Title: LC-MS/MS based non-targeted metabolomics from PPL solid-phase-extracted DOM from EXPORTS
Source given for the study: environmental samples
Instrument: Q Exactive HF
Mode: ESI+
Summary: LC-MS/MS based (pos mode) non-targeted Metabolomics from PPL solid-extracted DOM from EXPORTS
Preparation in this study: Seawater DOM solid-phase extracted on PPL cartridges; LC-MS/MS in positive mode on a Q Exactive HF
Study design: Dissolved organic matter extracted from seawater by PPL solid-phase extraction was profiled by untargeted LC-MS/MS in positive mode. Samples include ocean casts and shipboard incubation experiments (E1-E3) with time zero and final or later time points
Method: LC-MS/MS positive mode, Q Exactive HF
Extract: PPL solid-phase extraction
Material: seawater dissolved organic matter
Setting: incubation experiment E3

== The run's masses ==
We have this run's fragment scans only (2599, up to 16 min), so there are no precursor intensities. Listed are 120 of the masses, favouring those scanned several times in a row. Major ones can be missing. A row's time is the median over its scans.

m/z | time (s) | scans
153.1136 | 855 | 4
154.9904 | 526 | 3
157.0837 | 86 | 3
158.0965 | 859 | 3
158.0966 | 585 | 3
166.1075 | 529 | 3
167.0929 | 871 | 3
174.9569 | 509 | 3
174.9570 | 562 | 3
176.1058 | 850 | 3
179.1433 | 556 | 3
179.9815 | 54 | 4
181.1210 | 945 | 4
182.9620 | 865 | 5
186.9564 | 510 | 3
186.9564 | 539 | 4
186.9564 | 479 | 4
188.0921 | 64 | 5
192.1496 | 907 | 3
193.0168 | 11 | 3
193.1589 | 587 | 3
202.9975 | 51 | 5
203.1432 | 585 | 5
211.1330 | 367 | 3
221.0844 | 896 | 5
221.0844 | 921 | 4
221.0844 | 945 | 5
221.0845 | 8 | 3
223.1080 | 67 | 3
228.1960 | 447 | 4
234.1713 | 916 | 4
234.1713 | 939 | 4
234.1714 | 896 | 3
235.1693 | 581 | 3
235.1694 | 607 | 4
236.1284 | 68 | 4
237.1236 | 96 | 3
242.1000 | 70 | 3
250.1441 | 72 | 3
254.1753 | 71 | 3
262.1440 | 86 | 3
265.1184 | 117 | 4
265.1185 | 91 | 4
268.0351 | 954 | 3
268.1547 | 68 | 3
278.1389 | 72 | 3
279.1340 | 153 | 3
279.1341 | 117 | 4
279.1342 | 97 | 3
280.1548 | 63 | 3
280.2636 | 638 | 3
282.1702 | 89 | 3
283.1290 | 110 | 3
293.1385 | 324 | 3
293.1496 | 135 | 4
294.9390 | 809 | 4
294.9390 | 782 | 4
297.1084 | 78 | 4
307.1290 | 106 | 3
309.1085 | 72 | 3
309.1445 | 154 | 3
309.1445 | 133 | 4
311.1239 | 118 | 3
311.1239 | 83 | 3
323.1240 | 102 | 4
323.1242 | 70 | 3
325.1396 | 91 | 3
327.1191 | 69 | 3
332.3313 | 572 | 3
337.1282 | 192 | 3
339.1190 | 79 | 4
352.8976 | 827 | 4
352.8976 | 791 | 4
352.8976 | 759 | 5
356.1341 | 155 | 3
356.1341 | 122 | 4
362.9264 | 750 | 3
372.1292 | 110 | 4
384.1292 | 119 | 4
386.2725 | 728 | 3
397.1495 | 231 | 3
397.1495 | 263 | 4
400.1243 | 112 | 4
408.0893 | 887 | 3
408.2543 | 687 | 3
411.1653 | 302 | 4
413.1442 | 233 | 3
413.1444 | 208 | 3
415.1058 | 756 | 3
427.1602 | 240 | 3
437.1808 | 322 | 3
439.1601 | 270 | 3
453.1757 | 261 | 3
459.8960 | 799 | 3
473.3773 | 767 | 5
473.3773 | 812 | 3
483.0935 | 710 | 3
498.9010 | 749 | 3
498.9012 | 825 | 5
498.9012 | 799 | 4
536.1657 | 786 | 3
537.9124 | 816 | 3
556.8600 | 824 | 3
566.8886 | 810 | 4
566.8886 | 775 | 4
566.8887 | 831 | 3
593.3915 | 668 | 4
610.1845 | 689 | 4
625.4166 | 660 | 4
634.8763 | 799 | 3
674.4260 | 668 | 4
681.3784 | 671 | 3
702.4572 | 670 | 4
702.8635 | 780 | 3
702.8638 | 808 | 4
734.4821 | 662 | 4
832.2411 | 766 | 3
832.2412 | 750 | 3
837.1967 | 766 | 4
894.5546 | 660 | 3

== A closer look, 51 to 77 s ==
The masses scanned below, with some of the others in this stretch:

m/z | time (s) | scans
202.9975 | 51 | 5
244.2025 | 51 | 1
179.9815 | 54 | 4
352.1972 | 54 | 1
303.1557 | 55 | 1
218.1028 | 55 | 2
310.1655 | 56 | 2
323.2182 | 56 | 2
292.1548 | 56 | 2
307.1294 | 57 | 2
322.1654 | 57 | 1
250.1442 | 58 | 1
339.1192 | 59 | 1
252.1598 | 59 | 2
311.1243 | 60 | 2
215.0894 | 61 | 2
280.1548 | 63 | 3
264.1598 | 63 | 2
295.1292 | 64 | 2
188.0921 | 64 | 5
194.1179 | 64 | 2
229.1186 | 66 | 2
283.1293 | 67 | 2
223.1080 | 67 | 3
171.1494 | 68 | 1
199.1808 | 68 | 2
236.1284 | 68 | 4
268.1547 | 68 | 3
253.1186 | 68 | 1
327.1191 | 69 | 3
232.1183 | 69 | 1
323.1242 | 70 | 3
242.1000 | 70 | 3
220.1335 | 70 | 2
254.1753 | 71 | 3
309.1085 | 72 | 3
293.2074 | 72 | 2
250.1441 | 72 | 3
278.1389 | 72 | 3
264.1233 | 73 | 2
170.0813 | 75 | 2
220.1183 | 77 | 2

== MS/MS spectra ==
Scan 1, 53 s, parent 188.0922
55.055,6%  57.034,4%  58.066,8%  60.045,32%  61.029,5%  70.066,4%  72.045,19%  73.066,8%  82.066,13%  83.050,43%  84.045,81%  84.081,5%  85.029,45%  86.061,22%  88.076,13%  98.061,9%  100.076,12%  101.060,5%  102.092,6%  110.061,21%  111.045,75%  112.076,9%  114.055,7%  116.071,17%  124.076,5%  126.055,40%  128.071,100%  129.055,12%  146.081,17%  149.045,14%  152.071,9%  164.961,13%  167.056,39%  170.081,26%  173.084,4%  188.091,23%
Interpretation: Composition C8H14NO4+; not identified further. Estimated probability 1.00. Class: Organooxygen compounds.
Peaks:
m/z 55.055 C4H7+
m/z 57.034 C3H5O+
m/z 58.066 C3H8N+
m/z 60.045 C2H6NO+
m/z 61.029 C2H5O2+
m/z 70.066 C4H8N+
m/z 72.045 C3H6NO+
m/z 73.066 C4H9O+
m/z 82.066 C5H8N+
m/z 83.050 C5H7O+
m/z 84.045 C4H6NO+
m/z 84.081 C5H10N+
m/z 85.029 C4H5O2+
m/z 86.061 C4H8NO+
m/z 88.076 C4H10NO+
m/z 98.061 C5H8NO+ loss of C3H6O3
m/z 100.076 C5H10NO+ loss of C3H4O3
m/z 101.060 C5H9O2+ loss of C3H5NO2
m/z 102.092 C5H12NO+ loss of C3H2O3
m/z 110.061 C6H8NO+ loss of C2H6O3
m/z 111.045 C6H7O2+ loss of C2H7NO2
m/z 112.076 C6H10NO+ loss of C2H4O3
m/z 114.055 C5H8NO2+ loss of C3H6O2
m/z 116.071 C5H10NO2+ loss of C3H4O2
m/z 124.076 C7H10NO+ loss of CH2O2 + H2O
m/z 126.055 C6H8NO2+ loss of C2H6O2
m/z 128.071 C6H10NO2+ loss of C2H4O2
m/z 129.055 C6H9O3+ loss of C2H5NO
m/z 146.081 C6H12NO3+ loss of C2H2O
m/z 152.071 C8H10NO2+ loss of 2 H2O
m/z 170.081 C8H12NO3+ loss of H2O
m/z 188.091 C8H14NO4+ precursor

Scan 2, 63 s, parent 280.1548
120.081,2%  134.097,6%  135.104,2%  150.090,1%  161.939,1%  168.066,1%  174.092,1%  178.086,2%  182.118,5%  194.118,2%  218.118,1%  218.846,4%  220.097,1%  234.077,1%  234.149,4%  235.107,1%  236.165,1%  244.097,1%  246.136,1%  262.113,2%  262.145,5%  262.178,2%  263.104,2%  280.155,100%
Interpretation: Composition C15H22NO4+; not identified further. Estimated probability 0.96.
Peaks:
m/z 120.081 C8H10N+
m/z 134.097 C9H12N+
m/z 135.104 C9H13N+•
m/z 168.066 C8H10NO3+
m/z 174.092 C11H12NO+
m/z 182.118 C10H16NO2+ loss of C5H6O2
m/z 194.118 C11H16NO2+ loss of C4H6O2
m/z 218.118 C13H16NO2+ loss of C2H6O2
m/z 220.097 C12H14NO3+ loss of C3H8O
m/z 234.149 C14H20NO2+ loss of CH2O2
m/z 236.165 C14H22NO2+ loss of CO2
m/z 262.145 C15H20NO3+ loss of H2O
m/z 280.155 C15H22NO4+ precursor

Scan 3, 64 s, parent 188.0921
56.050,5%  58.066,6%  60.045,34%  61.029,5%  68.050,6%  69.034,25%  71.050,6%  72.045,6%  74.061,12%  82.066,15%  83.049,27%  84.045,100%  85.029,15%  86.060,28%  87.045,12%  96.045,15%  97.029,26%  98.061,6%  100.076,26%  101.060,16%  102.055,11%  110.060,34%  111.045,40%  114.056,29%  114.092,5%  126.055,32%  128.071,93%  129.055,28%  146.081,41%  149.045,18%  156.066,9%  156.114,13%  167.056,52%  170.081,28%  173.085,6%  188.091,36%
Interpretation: Composition C8H14NO4+; not identified further. Estimated probability 1.00. Class: Organooxygen compounds.
Peaks:
m/z 56.050 C3H6N+
m/z 58.066 C3H8N+
m/z 60.045 C2H6NO+
m/z 61.029 C2H5O2+
m/z 68.050 C4H6N+
m/z 69.034 C4H5O+
m/z 71.050 C4H7O+
m/z 72.045 C3H6NO+
m/z 74.061 C3H8NO+
m/z 82.066 C5H8N+
m/z 83.049 C5H7O+
m/z 84.045 C4H6NO+
m/z 85.029 C4H5O2+
m/z 86.060 C4H8NO+
m/z 87.045 C4H7O2+
m/z 96.045 C5H6NO+ loss of C3H8O3
m/z 97.029 C5H5O2+ loss of C3H9NO2
m/z 98.061 C5H8NO+ loss of C3H6O3
m/z 100.076 C5H10NO+ loss of C3H4O3
m/z 101.060 C5H9O2+ loss of C3H5NO2
m/z 102.055 C4H8NO2+ loss of C4H6O2
m/z 110.060 C6H8NO+ loss of C2H6O3
m/z 111.045 C6H7O2+ loss of C2H7NO2
m/z 114.056 C5H8NO2+ loss of C3H6O2
m/z 114.092 C6H12NO+ loss of C2H2O3
m/z 126.055 C6H8NO2+ loss of C2H6O2
m/z 128.071 C6H10NO2+ loss of C2H4O2
m/z 129.055 C6H9O3+ loss of C2H5NO
m/z 146.081 C6H12NO3+ loss of C2H2O
m/z 156.066 C7H10NO3+ loss of CH4O
m/z 170.081 C8H12NO3+ loss of H2O
m/z 188.091 C8H14NO4+ precursor

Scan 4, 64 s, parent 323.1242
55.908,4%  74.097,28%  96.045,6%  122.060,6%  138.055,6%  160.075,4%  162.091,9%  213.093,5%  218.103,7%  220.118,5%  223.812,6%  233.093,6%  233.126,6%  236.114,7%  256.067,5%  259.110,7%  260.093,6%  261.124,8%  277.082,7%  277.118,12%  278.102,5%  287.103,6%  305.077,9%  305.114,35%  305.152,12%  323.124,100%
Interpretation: Composition C15H19N2O6+; not identified further. Estimated probability 0.96.
Peaks:
m/z 74.097 C4H12N+
m/z 96.045 C5H6NO+
m/z 122.060 C7H8NO+
m/z 138.055 C7H8NO2+
m/z 160.075 C10H10NO+
m/z 162.091 C10H12NO+
m/z 218.103 C9H16NO5+
m/z 233.093 C12H13N2O3+ loss of C3H6O3
m/z 260.093 C14H14NO4+ loss of CH5NO2
m/z 261.124 C14H17N2O3+ loss of CH2O3
m/z 277.082 C13H13N2O5+ loss of C2H6O
m/z 287.103 C15H15N2O4+ loss of 2 H2O
m/z 305.114 C15H17N2O5+ loss of H2O
m/z 323.124 C15H19N2O6+ precursor

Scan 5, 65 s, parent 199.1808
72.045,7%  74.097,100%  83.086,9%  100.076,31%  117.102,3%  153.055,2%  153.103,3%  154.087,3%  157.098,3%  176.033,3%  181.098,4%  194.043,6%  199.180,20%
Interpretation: Ion C11H23N2O+, likely [M+H]+ of C11H22N2O; structure open. Estimated probability 0.94.
Structure candidates for C11H22N2O [M+H]+, most likely first:
3-cyclohexyl-1,1-diethylurea, CCN(CC)C(=O)NC1CCCCC1 (20%)
not listed (80%)
Peaks:
m/z 72.045 C3H6NO+
m/z 74.097 C4H12N+
m/z 83.086 C6H11+
m/z 100.076 C5H10NO+ loss of C6H13N
m/z 199.180 C11H23N2O+ precursor

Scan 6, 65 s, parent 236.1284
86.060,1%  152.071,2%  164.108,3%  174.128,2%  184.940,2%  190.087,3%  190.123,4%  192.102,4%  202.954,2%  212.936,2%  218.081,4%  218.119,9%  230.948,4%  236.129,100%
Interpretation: Composition C13H18NO3+; not identified further. Estimated probability 0.99.
Peaks:
m/z 86.060 C4H8NO+
m/z 152.071 C8H10NO2+ loss of C5H8O
m/z 164.108 C10H14NO+ loss of C3H4O2
m/z 174.128 C12H16N+ loss of CH2O3
m/z 190.087 C11H12NO2+ loss of C2H6O
m/z 190.123 C12H16NO+ loss of CH2O2
m/z 192.102 C11H14NO2+ loss of C2H4O
m/z 218.119 C13H16NO2+ loss of H2O
m/z 236.129 C13H18NO3+ precursor

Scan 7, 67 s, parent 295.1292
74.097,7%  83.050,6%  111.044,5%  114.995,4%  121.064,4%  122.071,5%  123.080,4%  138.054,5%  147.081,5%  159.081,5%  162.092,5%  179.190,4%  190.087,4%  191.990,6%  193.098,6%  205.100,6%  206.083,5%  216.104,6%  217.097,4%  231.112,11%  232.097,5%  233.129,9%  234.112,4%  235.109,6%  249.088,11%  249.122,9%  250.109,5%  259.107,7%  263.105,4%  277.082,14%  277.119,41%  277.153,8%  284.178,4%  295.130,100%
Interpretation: Composition C14H19N2O5+; not identified further. Estimated probability 0.98.
Peaks:
m/z 74.097 C4H12N+
m/z 83.050 C5H7O+
m/z 111.044 C6H7O2+
m/z 121.064 C8H9O+
m/z 123.080 C8H11O+
m/z 138.054 C7H8NO2+
m/z 147.081 C10H11O+
m/z 159.081 C11H11O+
m/z 162.092 C10H12NO+
m/z 190.087 C11H12NO2+
m/z 193.098 C10H13N2O2+
m/z 206.083 C11H12NO3+ loss of C3H7NO2
m/z 216.104 C13H14NO2+ loss of CH5NO3
m/z 217.097 C12H13N2O2+ loss of C2H6O3
m/z 232.097 C13H14NO3+ loss of CH5NO2
m/z 233.129 C13H17N2O2+ loss of CH2O3
m/z 235.109 C12H15N2O3+ loss of C2H4O2
m/z 249.088 C12H13N2O4+ loss of C2H6O
m/z 250.109 C13H16NO4+ loss of CH3NO
m/z 277.119 C14H17N2O4+ loss of H2O
m/z 295.130 C14H19N2O5+ precursor

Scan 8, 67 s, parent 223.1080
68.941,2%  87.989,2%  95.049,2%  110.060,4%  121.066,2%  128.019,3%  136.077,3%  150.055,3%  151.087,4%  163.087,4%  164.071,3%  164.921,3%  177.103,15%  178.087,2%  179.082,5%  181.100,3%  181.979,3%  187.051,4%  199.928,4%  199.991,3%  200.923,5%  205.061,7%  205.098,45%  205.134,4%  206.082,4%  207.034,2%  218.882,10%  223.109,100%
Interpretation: Composition C11H15N2O3+; not identified further. Estimated probability 0.99.
Peaks:
m/z 95.049 C6H7O+
m/z 110.060 C6H8NO+
m/z 121.066 C8H9O+
m/z 136.077 C8H10NO+ loss of C3H5NO2
m/z 150.055 C8H8NO2+ loss of C3H7NO
m/z 151.087 C8H11N2O+ loss of C3H4O2
m/z 163.087 C9H11N2O+ loss of C2H4O2
m/z 164.071 C9H10NO2+ loss of C2H5NO
m/z 177.103 C10H13N2O+ loss of CH2O2
m/z 178.087 C10H12NO2+ loss of CH3NO
m/z 179.082 C9H11N2O2+ loss of C2H4O
m/z 205.098 C11H13N2O2+ loss of H2O
m/z 206.082 C11H12NO3+ loss of NH3
m/z 223.109 C11H15N2O3+ precursor

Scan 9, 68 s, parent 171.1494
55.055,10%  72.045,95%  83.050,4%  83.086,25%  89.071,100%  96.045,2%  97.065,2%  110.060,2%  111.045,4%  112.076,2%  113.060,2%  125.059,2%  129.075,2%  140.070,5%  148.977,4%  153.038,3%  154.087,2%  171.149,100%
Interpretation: Ion C9H19N2O+, likely [M+H]+ of C9H18N2O; structure open. Estimated probability 0.89.
Structure candidates for C9H18N2O [M+H]+, most likely first:
3-Cyclohexyl-1,1-dimethylurea, CN(C)C(=O)NC1CCCCC1 (14%)
not listed (86%)
Peaks:
m/z 55.055 C4H7+
m/z 72.045 C3H6NO+ loss of C6H13N
m/z 83.086 C6H11+ loss of C3H8N2O
m/z 89.071 C3H9N2O+ loss of C6H10
m/z 171.149 C9H19N2O+ precursor

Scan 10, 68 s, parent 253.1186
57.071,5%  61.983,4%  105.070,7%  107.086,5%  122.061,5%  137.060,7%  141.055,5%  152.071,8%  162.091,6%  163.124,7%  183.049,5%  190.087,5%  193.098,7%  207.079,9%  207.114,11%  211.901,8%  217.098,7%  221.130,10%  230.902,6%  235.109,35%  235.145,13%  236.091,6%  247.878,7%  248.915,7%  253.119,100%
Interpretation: Composition C12H17N2O4+; not identified further. Estimated probability 0.94.
Structure candidates for C12H16N2O4 [M+H]+, most likely first:
3-ethyl-2,5-pyrazinedipropanoic acid, CCc1nc(CCC(=O)O)cnc1CCC(=O)O (17%)
not listed (83%)
Peaks:
m/z 57.071 C4H9+
m/z 105.070 C8H9+
m/z 107.086 C8H11+
m/z 122.061 C7H8NO+
m/z 137.060 C8H9O2+
m/z 141.055 C7H9O3+
m/z 152.071 C8H10NO2+
m/z 162.091 C10H12NO+ loss of C2H5NO3
m/z 163.124 C10H15N2+ loss of C2H2O4
m/z 190.087 C11H12NO2+ loss of CH5NO2
m/z 193.098 C10H13N2O2+ loss of C2H4O2
m/z 207.114 C11H15N2O2+ loss of CH2O2
m/z 217.098 C12H13N2O2+ loss of 2 H2O
m/z 235.109 C12H15N2O3+ loss of H2O
m/z 253.119 C12H17N2O4+ precursor

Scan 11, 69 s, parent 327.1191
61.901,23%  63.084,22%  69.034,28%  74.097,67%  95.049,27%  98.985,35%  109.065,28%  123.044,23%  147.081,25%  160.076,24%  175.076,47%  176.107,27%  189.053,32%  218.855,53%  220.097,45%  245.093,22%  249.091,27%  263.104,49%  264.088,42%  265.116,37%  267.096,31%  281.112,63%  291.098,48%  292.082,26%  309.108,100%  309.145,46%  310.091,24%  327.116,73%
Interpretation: Tentative composition C14H19N2O7+. Estimated probability 0.69.
Structure candidates for C14H18N2O7 [M+H]+, most likely first:
Humilixanthin, O=C(O)C1=CC(=CC=NC(CCCO)C(=O)O)CC(C(=O)O)N1 (20%)
not listed (80%)
Peaks:
m/z 69.034 C4H5O+
m/z 74.097 C4H12N+
m/z 95.049 C6H7O+
m/z 109.065 C7H9O+
m/z 123.044 C7H7O2+
m/z 147.081 C10H11O+
m/z 160.076 C10H10NO+
m/z 175.076 C11H11O2+
m/z 176.107 C11H14NO+
m/z 220.097 C12H14NO3+
m/z 245.093 C13H13N2O3+
m/z 263.104 C13H15N2O4+ loss of CH2O2 + H2O
m/z 264.088 C13H14NO5+ loss of CH5NO2
m/z 291.098 C14H15N2O5+ loss of 2 H2O
m/z 292.082 C14H14NO6+ loss of H2O + NH3
m/z 309.108 C14H17N2O6+ loss of H2O
m/z 327.116 C14H19N2O7+ precursor

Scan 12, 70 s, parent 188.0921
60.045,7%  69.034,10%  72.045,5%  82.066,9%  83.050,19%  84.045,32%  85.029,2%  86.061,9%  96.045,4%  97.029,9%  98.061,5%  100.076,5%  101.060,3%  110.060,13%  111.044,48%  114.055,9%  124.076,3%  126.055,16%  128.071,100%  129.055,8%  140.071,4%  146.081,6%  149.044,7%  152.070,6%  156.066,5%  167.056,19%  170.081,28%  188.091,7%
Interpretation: Composition C8H14NO4+; not identified further. Possibly formed in the source. Estimated probability 1.00.
Peaks:
m/z 60.045 C2H6NO+
m/z 69.034 C4H5O+
m/z 72.045 C3H6NO+
m/z 82.066 C5H8N+
m/z 83.050 C5H7O+
m/z 84.045 C4H6NO+
m/z 86.061 C4H8NO+
m/z 96.045 C5H6NO+ loss of C3H8O3
m/z 97.029 C5H5O2+ loss of C3H9NO2
m/z 98.061 C5H8NO+ loss of C3H6O3
m/z 100.076 C5H10NO+ loss of C3H4O3
m/z 110.060 C6H8NO+ loss of C2H6O3
m/z 111.044 C6H7O2+ loss of C2H7NO2
m/z 114.055 C5H8NO2+ loss of C3H6O2
m/z 126.055 C6H8NO2+ loss of C2H6O2
m/z 128.071 C6H10NO2+ loss of C2H4O2
m/z 129.055 C6H9O3+ loss of C2H5NO
m/z 140.071 C7H10NO2+ loss of CH4O2
m/z 146.081 C6H12NO3+ loss of C2H2O
m/z 152.070 C8H10NO2+ loss of 2 H2O
m/z 156.066 C7H10NO3+ loss of CH4O
m/z 170.081 C8H12NO3+ loss of H2O
m/z 188.091 C8H14NO4+ precursor

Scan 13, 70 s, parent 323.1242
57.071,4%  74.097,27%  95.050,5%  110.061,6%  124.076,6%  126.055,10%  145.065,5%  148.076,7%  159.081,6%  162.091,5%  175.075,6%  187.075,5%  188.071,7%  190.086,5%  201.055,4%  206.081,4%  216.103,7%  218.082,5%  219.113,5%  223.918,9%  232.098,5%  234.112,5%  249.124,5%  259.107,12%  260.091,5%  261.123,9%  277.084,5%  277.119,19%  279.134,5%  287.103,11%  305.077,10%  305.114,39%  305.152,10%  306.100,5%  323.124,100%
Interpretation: Tentative composition C15H19N2O6+. Estimated probability 0.55.
Peaks:
m/z 57.071 C4H9+
m/z 74.097 C4H12N+
m/z 95.050 C6H7O+
m/z 110.061 C6H8NO+
m/z 124.076 C7H10NO+
m/z 126.055 C6H8NO2+
m/z 145.065 C10H9O+
m/z 148.076 C9H10NO+
m/z 159.081 C11H11O+
m/z 162.091 C10H12NO+
m/z 175.075 C11H11O2+
m/z 187.075 C12H11O2+
m/z 188.071 C11H10NO2+
m/z 190.086 C11H12NO2+
m/z 201.055 C12H9O3+
m/z 216.103 C13H14NO2+
m/z 218.082 C12H12NO3+
m/z 219.113 C12H15N2O2+
m/z 232.098 C13H14NO3+ loss of C2H5NO3
m/z 249.124 C13H17N2O3+ loss of C2H2O3
m/z 277.119 C14H17N2O4+ loss of CH2O2
m/z 287.103 C15H15N2O4+ loss of 2 H2O
m/z 305.114 C15H17N2O5+ loss of H2O
m/z 323.124 C15H19N2O6+ precursor

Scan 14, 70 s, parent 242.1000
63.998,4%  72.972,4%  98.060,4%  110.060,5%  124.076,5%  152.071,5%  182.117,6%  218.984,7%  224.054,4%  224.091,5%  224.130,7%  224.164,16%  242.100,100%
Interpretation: Composition C9H17NNaO5+; not identified further. This ion alone may not settle the call.

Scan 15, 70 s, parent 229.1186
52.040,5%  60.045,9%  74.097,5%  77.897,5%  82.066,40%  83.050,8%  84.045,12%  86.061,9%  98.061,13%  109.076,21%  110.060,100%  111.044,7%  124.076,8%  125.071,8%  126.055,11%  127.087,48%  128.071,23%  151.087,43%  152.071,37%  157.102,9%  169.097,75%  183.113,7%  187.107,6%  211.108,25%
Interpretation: Composition C10H17N2O4+; not identified further. Estimated probability 1.00.
Structure candidates for C10H18N2O5 [M+H-H2O]+, most likely first:
CC(=O)NC1C(O)OC(C)C(O)C1NC(C)=O (5%)
2,4-diacetamido-2,4,6-trideoxy-altrose, CC(=O)NC1C(C)OC(O)C(NC(C)=O)C1O (5%)
not listed (90%)
Peaks:
m/z 60.045 C2H6NO+
m/z 74.097 C4H12N+
m/z 82.066 C5H8N+
m/z 83.050 C5H7O+
m/z 84.045 C4H6NO+
m/z 86.061 C4H8NO+
m/z 98.061 C5H8NO+
m/z 109.076 C6H9N2+
m/z 110.060 C6H8NO+
m/z 111.044 C6H7O2+
m/z 124.076 C7H10NO+
m/z 125.071 C6H9N2O+
m/z 126.055 C6H8NO2+
m/z 127.087 C6H11N2O+
m/z 128.071 C6H10NO2+
m/z 151.087 C8H11N2O+ loss of C2H6O3
m/z 152.071 C8H10NO2+ loss of C2H7NO2
m/z 169.097 C8H13N2O2+ loss of C2H4O2
m/z 183.113 C9H15N2O2+ loss of CH2O2
m/z 211.108 C10H15N2O3+ loss of H2O

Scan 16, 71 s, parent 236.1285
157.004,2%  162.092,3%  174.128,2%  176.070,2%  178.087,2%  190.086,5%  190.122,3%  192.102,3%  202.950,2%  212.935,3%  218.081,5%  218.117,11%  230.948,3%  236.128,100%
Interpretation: Composition C13H18NO3+; not identified further. Estimated probability 1.00.
Peaks:
m/z 162.092 C10H12NO+ loss of C3H6O2
m/z 174.128 C12H16N+ loss of CH2O3
m/z 178.087 C10H12NO2+ loss of C3H6O
m/z 190.086 C11H12NO2+ loss of C2H6O
m/z 190.122 C12H16NO+ loss of CH2O2
m/z 192.102 C11H14NO2+ loss of C2H4O
m/z 218.117 C13H16NO2+ loss of H2O
m/z 236.128 C13H18NO3+ precursor

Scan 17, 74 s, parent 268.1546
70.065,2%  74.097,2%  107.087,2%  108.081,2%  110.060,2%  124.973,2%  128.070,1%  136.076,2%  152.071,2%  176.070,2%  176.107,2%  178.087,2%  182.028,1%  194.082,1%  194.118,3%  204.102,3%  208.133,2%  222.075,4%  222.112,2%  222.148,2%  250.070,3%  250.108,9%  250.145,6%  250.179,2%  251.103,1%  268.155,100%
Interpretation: Ion C14H22NO4+, likely [M+H]+ of C14H21NO4; structure open.

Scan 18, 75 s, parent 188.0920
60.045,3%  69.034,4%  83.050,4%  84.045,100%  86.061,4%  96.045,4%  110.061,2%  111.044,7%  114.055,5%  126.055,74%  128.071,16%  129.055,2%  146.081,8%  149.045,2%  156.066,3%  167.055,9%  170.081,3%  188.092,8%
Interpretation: Composition C8H14NO4+; not identified further. Estimated probability 1.00.
Peaks:
m/z 84.045 C4H6NO+
m/z 111.044 C6H7O2+ loss of C2H7NO2
m/z 114.055 C5H8NO2+ loss of C3H6O2
m/z 126.055 C6H8NO2+ loss of C2H6O2
m/z 128.071 C6H10NO2+ loss of C2H4O2
m/z 146.081 C6H12NO3+ loss of C2H2O
m/z 188.092 C8H14NO4+ precursor

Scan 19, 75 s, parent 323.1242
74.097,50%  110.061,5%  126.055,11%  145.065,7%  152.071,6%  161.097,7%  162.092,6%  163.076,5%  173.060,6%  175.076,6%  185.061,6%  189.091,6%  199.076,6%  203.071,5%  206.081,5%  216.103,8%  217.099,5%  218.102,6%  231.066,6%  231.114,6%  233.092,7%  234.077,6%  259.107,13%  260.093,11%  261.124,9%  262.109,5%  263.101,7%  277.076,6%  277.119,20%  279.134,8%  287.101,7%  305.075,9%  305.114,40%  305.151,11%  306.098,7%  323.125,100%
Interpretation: Tentative composition C15H19N2O6+. Estimated probability 0.55.
Peaks:
m/z 74.097 C4H12N+
m/z 110.061 C6H8NO+
m/z 126.055 C6H8NO2+
m/z 145.065 C10H9O+
m/z 152.071 C8H10NO2+
m/z 161.097 C11H13O+
m/z 162.092 C10H12NO+
m/z 163.076 C10H11O2+
m/z 173.060 C11H9O2+
m/z 175.076 C11H11O2+
m/z 185.061 C12H9O2+
m/z 189.091 C12H13O2+
m/z 199.076 C13H11O2+
m/z 203.071 C12H11O3+
m/z 206.081 C11H12NO3+
m/z 216.103 C13H14NO2+
m/z 217.099 C12H13N2O2+
m/z 218.102 C9H16NO5+
m/z 231.066 C13H11O4+ loss of C2H8N2O2
m/z 231.114 C13H15N2O2+ loss of C2H4O4
m/z 233.092 C12H13N2O3+ loss of C3H6O3
m/z 234.077 C12H12NO4+ loss of C3H7NO2
m/z 260.093 C14H14NO4+ loss of CH5NO2
m/z 261.124 C14H17N2O3+ loss of CH2O3
m/z 277.119 C14H17N2O4+ loss of CH2O2
m/z 305.114 C15H17N2O5+ loss of H2O
m/z 306.098 C15H16NO6+ loss of NH3
m/z 323.125 C15H19N2O6+ precursor

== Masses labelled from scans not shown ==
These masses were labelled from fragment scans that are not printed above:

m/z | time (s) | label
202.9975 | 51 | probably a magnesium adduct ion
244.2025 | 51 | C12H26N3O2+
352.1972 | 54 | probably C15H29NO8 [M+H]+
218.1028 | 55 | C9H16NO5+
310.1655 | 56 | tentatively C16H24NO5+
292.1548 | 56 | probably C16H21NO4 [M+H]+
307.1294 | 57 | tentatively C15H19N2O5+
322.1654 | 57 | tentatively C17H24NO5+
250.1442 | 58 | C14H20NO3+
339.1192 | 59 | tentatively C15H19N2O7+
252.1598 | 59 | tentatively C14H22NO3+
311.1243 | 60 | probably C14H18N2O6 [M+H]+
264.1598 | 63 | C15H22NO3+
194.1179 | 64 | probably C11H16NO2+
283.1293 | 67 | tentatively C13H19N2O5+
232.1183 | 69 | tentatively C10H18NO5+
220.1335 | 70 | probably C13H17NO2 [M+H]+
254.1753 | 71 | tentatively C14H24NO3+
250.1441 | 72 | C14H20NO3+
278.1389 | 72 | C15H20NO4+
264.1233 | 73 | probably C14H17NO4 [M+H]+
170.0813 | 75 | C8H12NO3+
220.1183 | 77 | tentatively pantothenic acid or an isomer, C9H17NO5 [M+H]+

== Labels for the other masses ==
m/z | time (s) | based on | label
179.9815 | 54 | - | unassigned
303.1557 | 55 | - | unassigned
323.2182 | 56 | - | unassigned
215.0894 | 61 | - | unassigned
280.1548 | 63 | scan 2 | C15H22NO4+
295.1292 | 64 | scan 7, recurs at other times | C14H19N2O5+ (perhaps background, or a peak's tail)
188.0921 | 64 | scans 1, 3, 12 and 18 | C8H14NO4+
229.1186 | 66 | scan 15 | C10H17N2O4+
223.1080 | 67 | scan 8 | C11H15N2O3+
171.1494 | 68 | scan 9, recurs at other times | probably C9H18N2O [M+H]+ (perhaps background, or a peak's tail)
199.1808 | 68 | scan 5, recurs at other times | probably C11H22N2O [M+H]+ (perhaps background, or a peak's tail)
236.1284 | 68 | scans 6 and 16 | C13H18NO3+
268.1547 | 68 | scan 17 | probably C14H21NO4 [M+H]+
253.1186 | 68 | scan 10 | C12H17N2O4+
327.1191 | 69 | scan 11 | tentatively C14H19N2O7+
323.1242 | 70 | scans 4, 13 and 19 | C15H19N2O6+
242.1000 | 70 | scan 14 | probably C9H17NNaO5+
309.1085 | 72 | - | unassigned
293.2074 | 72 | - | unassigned